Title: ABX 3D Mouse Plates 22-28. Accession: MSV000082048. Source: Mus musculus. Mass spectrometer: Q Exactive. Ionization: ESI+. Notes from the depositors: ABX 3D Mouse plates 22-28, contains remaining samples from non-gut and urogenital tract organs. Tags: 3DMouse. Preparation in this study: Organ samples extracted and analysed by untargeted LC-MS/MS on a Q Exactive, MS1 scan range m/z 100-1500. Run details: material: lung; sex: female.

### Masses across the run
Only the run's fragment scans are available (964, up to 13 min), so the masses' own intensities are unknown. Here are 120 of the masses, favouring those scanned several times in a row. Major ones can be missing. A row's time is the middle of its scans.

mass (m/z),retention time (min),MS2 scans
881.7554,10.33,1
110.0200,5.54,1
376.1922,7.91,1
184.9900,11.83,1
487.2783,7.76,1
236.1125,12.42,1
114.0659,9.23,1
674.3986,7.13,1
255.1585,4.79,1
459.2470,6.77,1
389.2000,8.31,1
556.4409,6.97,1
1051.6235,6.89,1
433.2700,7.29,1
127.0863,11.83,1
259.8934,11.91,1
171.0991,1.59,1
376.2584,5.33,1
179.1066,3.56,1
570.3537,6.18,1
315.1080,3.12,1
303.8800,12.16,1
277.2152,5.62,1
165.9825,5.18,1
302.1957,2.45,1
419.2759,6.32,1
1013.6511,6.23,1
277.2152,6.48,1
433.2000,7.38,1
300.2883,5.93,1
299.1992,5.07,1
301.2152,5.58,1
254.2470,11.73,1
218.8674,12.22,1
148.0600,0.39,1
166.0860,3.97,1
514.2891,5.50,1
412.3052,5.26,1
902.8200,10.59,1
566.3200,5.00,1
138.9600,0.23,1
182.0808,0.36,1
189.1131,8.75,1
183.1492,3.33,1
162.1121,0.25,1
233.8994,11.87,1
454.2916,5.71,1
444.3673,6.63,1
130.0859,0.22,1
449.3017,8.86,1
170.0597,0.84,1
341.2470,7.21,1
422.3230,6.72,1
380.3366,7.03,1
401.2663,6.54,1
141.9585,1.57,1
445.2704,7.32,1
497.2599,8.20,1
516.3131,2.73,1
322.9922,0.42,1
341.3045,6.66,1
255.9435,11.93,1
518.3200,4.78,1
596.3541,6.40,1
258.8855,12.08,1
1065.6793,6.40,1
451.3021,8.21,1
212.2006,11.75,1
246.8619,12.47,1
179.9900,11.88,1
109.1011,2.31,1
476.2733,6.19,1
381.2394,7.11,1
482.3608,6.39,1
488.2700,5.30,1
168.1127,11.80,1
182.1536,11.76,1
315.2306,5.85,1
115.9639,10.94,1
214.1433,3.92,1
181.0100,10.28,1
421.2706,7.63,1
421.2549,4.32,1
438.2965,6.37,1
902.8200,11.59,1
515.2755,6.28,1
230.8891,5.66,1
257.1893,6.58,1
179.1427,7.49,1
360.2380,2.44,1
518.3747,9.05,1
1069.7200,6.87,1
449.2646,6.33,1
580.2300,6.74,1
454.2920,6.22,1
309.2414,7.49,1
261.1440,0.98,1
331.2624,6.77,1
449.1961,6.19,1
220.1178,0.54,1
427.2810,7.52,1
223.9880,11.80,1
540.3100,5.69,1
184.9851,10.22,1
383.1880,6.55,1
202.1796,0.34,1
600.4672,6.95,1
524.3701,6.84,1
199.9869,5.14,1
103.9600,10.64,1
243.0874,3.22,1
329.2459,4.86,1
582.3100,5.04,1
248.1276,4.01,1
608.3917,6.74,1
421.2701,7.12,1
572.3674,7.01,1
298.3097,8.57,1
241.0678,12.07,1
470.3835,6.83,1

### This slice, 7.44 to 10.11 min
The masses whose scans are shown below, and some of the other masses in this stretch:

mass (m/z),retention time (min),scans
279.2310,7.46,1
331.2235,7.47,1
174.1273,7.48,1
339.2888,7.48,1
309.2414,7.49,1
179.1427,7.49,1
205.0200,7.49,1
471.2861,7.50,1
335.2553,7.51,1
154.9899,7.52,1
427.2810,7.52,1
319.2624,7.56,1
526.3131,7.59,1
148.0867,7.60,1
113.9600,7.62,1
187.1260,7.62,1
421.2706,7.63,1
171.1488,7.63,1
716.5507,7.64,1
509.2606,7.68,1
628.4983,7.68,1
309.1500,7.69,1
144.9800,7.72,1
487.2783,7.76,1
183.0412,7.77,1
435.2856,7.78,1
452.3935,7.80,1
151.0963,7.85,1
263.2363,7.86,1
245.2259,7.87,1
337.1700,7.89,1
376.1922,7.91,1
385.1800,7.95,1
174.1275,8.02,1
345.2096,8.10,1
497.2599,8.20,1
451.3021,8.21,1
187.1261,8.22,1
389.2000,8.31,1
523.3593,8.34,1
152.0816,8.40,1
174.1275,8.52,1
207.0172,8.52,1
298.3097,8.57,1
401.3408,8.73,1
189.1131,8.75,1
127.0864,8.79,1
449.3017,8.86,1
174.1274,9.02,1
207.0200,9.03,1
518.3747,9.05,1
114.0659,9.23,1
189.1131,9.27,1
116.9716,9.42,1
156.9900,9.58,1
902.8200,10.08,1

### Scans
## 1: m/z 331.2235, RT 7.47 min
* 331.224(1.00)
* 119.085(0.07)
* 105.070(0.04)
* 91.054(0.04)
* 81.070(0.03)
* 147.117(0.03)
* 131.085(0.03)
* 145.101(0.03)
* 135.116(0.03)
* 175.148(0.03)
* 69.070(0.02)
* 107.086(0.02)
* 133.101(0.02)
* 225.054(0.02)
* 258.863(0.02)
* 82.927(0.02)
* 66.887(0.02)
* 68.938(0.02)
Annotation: Tentatively the lipid FA 18:3;O methyl ester (C19H32O3, [M+Na]+). Another ion of the same compound would help confirm this.
Peak assignments:
- m/z 69.070 C5H9+
- m/z 81.070 C6H9+
- m/z 91.054 C7H7+
- m/z 105.070 C8H9+
- m/z 107.086 C8H11+
- m/z 119.085 C9H11+
- m/z 131.085 C10H11+
- m/z 133.101 C10H13+
- m/z 135.116 C10H15+
- m/z 145.101 C11H13+
- m/z 147.117 C11H15+
- m/z 175.148 C13H19+
- m/z 331.224 C19H32NaO3+ precursor

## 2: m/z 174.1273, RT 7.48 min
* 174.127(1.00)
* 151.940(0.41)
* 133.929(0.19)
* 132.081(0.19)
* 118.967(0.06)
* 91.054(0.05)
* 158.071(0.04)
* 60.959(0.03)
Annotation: Ion formula probably C12H16N+. This scan alone may not settle the call.

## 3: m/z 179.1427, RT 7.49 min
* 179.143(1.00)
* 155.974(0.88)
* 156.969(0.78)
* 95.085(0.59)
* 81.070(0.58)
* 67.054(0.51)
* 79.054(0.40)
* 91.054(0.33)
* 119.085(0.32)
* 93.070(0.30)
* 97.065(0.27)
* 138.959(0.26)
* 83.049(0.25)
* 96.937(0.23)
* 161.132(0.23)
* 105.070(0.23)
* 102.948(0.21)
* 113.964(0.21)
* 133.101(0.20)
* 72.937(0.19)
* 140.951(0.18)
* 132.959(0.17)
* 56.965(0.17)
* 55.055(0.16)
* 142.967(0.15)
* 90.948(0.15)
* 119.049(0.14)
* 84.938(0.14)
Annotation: The ion is C12H19O+. Possibly formed in the source.
Peak assignments:
- m/z 55.055 C4H7+
- m/z 67.054 C5H7+
- m/z 79.054 C6H7+
- m/z 81.070 C6H9+ loss of C6H10O
- m/z 83.049 C5H7O+ loss of C7H12
- m/z 91.054 C7H7+ loss of C5H12O
- m/z 93.070 C7H9+ loss of C5H10O
- m/z 95.085 C7H11+ loss of C5H8O
- m/z 97.065 C6H9O+ loss of C6H10
- m/z 105.070 C8H9+ loss of C4H10O
- m/z 119.085 C9H11+ loss of C3H8O
- m/z 133.101 C10H13+ loss of C2H6O
- m/z 161.132 C12H17+ loss of H2O
- m/z 179.143 C12H19O+ precursor

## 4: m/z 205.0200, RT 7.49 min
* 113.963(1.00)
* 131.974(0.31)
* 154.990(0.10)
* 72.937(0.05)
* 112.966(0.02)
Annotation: Likely inorganic or metal-containing ion.

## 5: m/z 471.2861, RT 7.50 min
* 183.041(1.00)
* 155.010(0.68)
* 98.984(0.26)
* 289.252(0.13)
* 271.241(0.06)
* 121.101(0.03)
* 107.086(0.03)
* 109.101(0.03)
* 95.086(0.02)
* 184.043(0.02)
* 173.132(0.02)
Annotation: Tentative formulas, best first: C25H44O6P+, score 0.77. Top candidate: [M+H]+ of C25H43O6P. If C25H44O6P+: peaks explained: 289.252 C20H33O+, 271.241 C20H31+, 183.041 C5H12O5P+, 155.010 C3H8O5P+, 98.984 H4O4P+.

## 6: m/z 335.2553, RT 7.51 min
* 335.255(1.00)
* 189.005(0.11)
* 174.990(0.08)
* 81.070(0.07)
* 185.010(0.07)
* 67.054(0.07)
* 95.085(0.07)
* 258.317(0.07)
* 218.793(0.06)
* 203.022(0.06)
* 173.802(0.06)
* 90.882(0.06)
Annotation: The ion is C19H36NaO3+. Another ion of the same compound would help confirm this.

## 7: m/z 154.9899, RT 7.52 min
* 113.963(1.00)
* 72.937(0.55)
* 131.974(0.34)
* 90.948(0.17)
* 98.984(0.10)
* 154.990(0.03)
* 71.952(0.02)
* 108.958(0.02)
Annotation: Likely inorganic or metal-containing ion.

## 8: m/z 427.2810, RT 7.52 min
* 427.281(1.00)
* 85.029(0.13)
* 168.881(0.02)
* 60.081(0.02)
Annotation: Ion formula probably C25H40NaO4+.
Peak assignments:
- m/z 85.029 C4H5O2+
- m/z 427.281 C25H40NaO4+ precursor
Ranked candidates for C25H40O4 [M+Na]+:
- CC(=O)OC1CCC2C3CCC4CC(C5(C)OCCO5)CCC4(C)C3CCC12C: 12%
- something else: 88%

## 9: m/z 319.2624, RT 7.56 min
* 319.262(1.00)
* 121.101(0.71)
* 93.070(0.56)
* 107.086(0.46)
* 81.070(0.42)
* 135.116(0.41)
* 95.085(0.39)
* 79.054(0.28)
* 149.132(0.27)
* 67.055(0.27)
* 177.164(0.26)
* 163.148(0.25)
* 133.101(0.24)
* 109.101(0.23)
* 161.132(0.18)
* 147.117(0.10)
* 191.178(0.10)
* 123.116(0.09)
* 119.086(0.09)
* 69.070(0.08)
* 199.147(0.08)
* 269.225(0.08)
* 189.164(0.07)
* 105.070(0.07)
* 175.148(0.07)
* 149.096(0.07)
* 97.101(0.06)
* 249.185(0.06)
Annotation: Tentatively the lipid FA 20:3;O methyl ester (C21H36O3, [M+H-H2O]+).
Peak assignments:
- m/z 67.055 C5H7+
- m/z 69.070 C5H9+
- m/z 79.054 C6H7+
- m/z 81.070 C6H9+
- m/z 93.070 C7H9+
- m/z 95.085 C7H11+
- m/z 97.101 C7H13+
- m/z 105.070 C8H9+
- m/z 107.086 C8H11+
- m/z 109.101 C8H13+
- m/z 119.086 C9H11+
- m/z 121.101 C9H13+
- m/z 123.116 C9H15+
- m/z 133.101 C10H13+
- m/z 135.116 C10H15+
- m/z 147.117 C11H15+
- m/z 149.096 C10H13O+
- m/z 149.132 C11H17+
- m/z 161.132 C12H17+
- m/z 163.148 C12H19+
- m/z 175.148 C13H19+
- m/z 177.164 C13H21+
- m/z 189.164 C14H21+
- m/z 191.178 C14H23+
- m/z 249.185 C16H25O2+ loss of C5H10
- m/z 269.225 C20H29+
- m/z 319.262 C21H35O2+ precursor

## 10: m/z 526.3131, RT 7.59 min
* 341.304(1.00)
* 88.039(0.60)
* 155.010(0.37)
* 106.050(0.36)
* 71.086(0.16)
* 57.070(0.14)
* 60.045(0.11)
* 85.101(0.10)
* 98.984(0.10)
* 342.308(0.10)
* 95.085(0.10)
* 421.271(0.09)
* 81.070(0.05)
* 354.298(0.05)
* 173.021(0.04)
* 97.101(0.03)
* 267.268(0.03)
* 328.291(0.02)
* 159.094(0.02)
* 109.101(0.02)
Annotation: Tentatively the lipid LPS 18:0 (C24H48NO9P, [M+H]+).
Peak assignments:
- m/z 57.070 C4H9+
- m/z 60.045 C2H6NO+
- m/z 71.086 C5H11+
- m/z 81.070 C6H9+
- m/z 85.101 C6H13+
- m/z 88.039 C3H6NO2+
- m/z 95.085 C7H11+
- m/z 98.984 H4O4P+
- m/z 106.050 C3H8NO3+
- m/z 155.010 C3H8O5P+
- m/z 173.021 C3H10O6P+
- m/z 341.304 C21H41O3+
- m/z 354.298 C21H40NO3+
- m/z 421.271 C21H42O6P+

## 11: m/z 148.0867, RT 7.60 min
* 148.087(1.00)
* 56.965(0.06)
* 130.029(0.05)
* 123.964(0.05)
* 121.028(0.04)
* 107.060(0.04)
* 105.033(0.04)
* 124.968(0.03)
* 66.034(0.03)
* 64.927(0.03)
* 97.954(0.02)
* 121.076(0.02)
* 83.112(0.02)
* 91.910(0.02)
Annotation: Ion formula probably C8H10N3+.

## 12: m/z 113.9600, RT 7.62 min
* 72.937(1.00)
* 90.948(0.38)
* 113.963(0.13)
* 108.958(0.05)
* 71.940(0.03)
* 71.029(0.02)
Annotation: Likely inorganic or metal-containing ion.

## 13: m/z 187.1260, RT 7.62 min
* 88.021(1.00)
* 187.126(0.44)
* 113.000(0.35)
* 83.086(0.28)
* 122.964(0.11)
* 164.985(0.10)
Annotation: C9H19N2S+; most likely C9H18N2S as [M+H]+. No structure assigned.
Peak assignments:
- m/z 83.086 C6H11+
- m/z 88.021 C3H6NS+ loss of C6H13N
- m/z 187.126 C9H19N2S+ precursor
Ranked candidates for C9H18N2S [M+H]+:
- 3-cyclohexyl-1,1-dimethylthiourea, CN(C)C(=S)NC1CCCCC1: 7%
- 3-(2-methylpropyl)-2,3,6,7-tetrahydro-1,4-thiazepin-5-amine, CC(C)CC1CSCCC(N)=N1: 4%
- CSCC(N)=NC1CCCCC1 (in silico): 3%
- something else: 86%

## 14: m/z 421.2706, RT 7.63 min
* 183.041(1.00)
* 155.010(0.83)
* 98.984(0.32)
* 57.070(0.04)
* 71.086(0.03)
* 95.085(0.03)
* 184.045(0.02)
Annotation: Ion formula probably C21H42O6P+.
Peak assignments:
- m/z 98.984 H4O4P+
- m/z 155.010 C3H8O5P+
- m/z 183.041 C5H12O5P+

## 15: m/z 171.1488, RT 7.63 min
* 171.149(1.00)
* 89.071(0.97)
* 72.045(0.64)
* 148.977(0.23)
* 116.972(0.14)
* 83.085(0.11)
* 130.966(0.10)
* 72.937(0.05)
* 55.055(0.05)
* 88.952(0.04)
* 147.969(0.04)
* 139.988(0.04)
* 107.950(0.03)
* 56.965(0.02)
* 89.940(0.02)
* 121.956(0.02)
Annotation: Tentatively 3-Cyclohexyl-1,1-dimethylurea, CN(C)C(=O)NC1CCCCC1 (C9H18N2O, [M+H]+).
Peak assignments:
- m/z 55.055 C4H7+
- m/z 72.045 C3H6NO+ loss of C6H13N
- m/z 83.085 C6H11+ loss of C3H8N2O
- m/z 89.071 C3H9N2O+ loss of C6H10
- m/z 171.149 C9H19N2O+ precursor
Ranked candidates for C9H18N2O [M+H]+:
- 3-Cyclohexyl-1,1-dimethylurea, CN(C)C(=O)NC1CCCCC1: 58%
- something else: 42%

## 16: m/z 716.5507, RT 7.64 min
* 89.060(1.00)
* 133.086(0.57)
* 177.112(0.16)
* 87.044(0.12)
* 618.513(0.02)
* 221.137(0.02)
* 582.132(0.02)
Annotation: C36H78NO12+; most likely C36H74O12 as [M+NH4]+. No structure assigned.
Peak assignments:
- m/z 87.044 C4H7O2+
- m/z 89.060 C4H9O2+
- m/z 133.086 C6H13O3+
- m/z 177.112 C8H17O4+
Ranked candidates for C36H74O12 [M+NH4]+:
- CCCCCCCCCCCCCCOCCOCCOCCOCCOCCOCCOCCOCCOCCOCCOCCO: 46%
- something else: 54%

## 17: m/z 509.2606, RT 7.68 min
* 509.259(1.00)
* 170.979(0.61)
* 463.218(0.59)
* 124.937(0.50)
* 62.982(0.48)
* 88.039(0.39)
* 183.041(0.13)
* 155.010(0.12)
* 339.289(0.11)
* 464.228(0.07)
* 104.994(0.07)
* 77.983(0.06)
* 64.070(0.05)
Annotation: Mass differences fit C2H6O to 463.218. Low-mass fragments fit 88.039 C3H6NO2+.

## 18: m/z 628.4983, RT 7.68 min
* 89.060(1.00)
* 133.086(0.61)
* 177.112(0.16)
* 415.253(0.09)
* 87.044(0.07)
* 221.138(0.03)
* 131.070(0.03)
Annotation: [M+NH4]+ of C32H66O10; a weak lead is CCCCCCCCCCCCCCOCCOCCOCCOCCOCCOCCOCCOCCOCCO or something close to it. Likely class: Organooxygen compounds.
Peak assignments:
- m/z 87.044 C4H7O2+
- m/z 89.060 C4H9O2+
- m/z 133.086 C6H13O3+
- m/z 177.112 C8H17O4+
- m/z 415.253 C18H39O10+

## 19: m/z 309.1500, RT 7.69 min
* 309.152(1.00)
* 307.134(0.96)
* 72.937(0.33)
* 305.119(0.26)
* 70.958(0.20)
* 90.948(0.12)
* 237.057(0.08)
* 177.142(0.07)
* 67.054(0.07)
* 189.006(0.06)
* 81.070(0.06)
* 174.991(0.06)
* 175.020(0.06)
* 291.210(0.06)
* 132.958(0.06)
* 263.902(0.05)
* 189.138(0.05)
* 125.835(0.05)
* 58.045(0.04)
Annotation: Low-mass fragments fit 81.070 C6H9+, 67.054 C5H7+.

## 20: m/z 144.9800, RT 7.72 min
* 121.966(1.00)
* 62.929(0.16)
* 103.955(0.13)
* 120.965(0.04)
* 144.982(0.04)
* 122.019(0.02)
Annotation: Likely inorganic or metal-containing ion.

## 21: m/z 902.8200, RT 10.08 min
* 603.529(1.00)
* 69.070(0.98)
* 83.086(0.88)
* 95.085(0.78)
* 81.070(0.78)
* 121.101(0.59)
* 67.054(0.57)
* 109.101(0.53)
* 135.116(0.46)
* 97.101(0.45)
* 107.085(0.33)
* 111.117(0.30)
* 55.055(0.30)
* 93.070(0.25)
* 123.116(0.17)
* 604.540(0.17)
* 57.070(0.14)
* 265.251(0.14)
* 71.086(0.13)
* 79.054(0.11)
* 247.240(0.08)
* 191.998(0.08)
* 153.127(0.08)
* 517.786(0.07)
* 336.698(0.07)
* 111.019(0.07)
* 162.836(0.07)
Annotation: The ion is C57H108NO6+.
Peak assignments:
- m/z 55.055 C4H7+
- m/z 57.070 C4H9+
- m/z 67.054 C5H7+
- m/z 69.070 C5H9+
- m/z 71.086 C5H11+
- m/z 79.054 C6H7+
- m/z 81.070 C6H9+
- m/z 83.086 C6H11+
- m/z 93.070 C7H9+
- m/z 95.085 C7H11+
- m/z 97.101 C7H13+
- m/z 107.085 C8H11+
- m/z 109.101 C8H13+
- m/z 111.117 C8H15+
- m/z 121.101 C9H13+
- m/z 123.116 C9H15+
- m/z 135.116 C10H15+
- m/z 153.127 C10H17O+
- m/z 265.251 C18H33O+
- m/z 604.540 C39H72O4+•

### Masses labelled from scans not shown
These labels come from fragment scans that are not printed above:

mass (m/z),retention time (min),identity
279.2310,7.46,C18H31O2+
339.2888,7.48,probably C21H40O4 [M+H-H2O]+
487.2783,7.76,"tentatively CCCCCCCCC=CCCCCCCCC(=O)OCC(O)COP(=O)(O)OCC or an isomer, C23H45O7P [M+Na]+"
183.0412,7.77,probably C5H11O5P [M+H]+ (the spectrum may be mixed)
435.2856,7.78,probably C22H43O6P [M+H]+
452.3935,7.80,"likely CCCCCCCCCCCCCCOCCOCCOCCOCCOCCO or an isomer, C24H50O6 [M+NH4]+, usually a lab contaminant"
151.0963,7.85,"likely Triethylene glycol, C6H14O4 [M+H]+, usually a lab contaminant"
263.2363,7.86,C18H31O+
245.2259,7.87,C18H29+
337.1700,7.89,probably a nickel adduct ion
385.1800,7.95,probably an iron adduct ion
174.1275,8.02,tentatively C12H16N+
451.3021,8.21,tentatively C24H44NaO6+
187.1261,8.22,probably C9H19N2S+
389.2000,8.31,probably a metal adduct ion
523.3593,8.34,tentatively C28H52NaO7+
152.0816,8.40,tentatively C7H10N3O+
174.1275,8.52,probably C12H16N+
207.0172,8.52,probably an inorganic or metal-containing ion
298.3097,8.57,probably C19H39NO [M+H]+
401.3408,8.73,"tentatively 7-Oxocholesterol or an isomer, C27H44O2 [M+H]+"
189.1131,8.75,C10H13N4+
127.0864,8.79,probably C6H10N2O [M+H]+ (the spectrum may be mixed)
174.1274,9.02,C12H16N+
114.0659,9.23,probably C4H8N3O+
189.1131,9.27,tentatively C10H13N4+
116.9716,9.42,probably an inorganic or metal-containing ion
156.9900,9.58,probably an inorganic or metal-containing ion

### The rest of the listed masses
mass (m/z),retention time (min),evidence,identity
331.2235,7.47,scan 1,"tentatively FA 18:3;O methyl ester, C19H32O3 [M+Na]+"
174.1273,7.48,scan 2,tentatively C12H16N+
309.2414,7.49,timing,probably [M+H]+ of the molecule that gives 331.2235 (tentatively FA 18:3;O methyl ester)
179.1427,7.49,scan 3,C12H19O+
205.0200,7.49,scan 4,probably an inorganic or metal-containing ion
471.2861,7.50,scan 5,unknown
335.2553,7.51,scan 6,probably C19H36NaO3+
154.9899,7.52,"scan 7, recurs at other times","probably an inorganic or metal-containing ion (perhaps background, or a peak's tail)"
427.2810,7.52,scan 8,tentatively C25H40NaO4+
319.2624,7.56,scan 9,"tentatively FA 20:3;O methyl ester, C21H36O3 [M+H-H2O]+"
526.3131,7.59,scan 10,"tentatively LPS 18:0, C24H48NO9P [M+H]+"
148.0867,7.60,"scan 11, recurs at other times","tentatively C8H10N3+ (perhaps background, or a peak's tail)"
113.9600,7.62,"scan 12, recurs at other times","probably an inorganic or metal-containing ion (perhaps background, or a peak's tail)"
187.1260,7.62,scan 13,probably C9H18N2S [M+H]+
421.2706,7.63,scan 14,tentatively C21H42O6P+
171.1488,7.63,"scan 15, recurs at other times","tentatively 3-Cyclohexyl-1,1-dimethylurea, C9H18N2O [M+H]+ (perhaps background, or a peak's tail)"
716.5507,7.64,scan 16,"probably C36H74O12 [M+NH4]+, in a PEG-type series, so probably a contaminant"
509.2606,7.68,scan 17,unknown
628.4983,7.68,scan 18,"tentatively CCCCCCCCCCCCCCOCCOCCOCCOCCOCCOCCOCCOCCOCCO or an isomer, C32H66O10 [M+NH4]+, usually a lab contaminant"
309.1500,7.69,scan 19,unknown
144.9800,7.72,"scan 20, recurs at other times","probably an inorganic or metal-containing ion (perhaps background, or a peak's tail)"
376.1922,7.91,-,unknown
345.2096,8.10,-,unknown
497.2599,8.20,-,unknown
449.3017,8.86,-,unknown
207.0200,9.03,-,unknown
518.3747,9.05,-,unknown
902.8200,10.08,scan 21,C57H108NO6+

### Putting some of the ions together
- At 7.47 min, 2 masses probably come from one molecule, tentatively FA 18:3;O methyl ester (C19H32O3): 331.2235 [M+Na]+ and 309.2414 [M+H]+.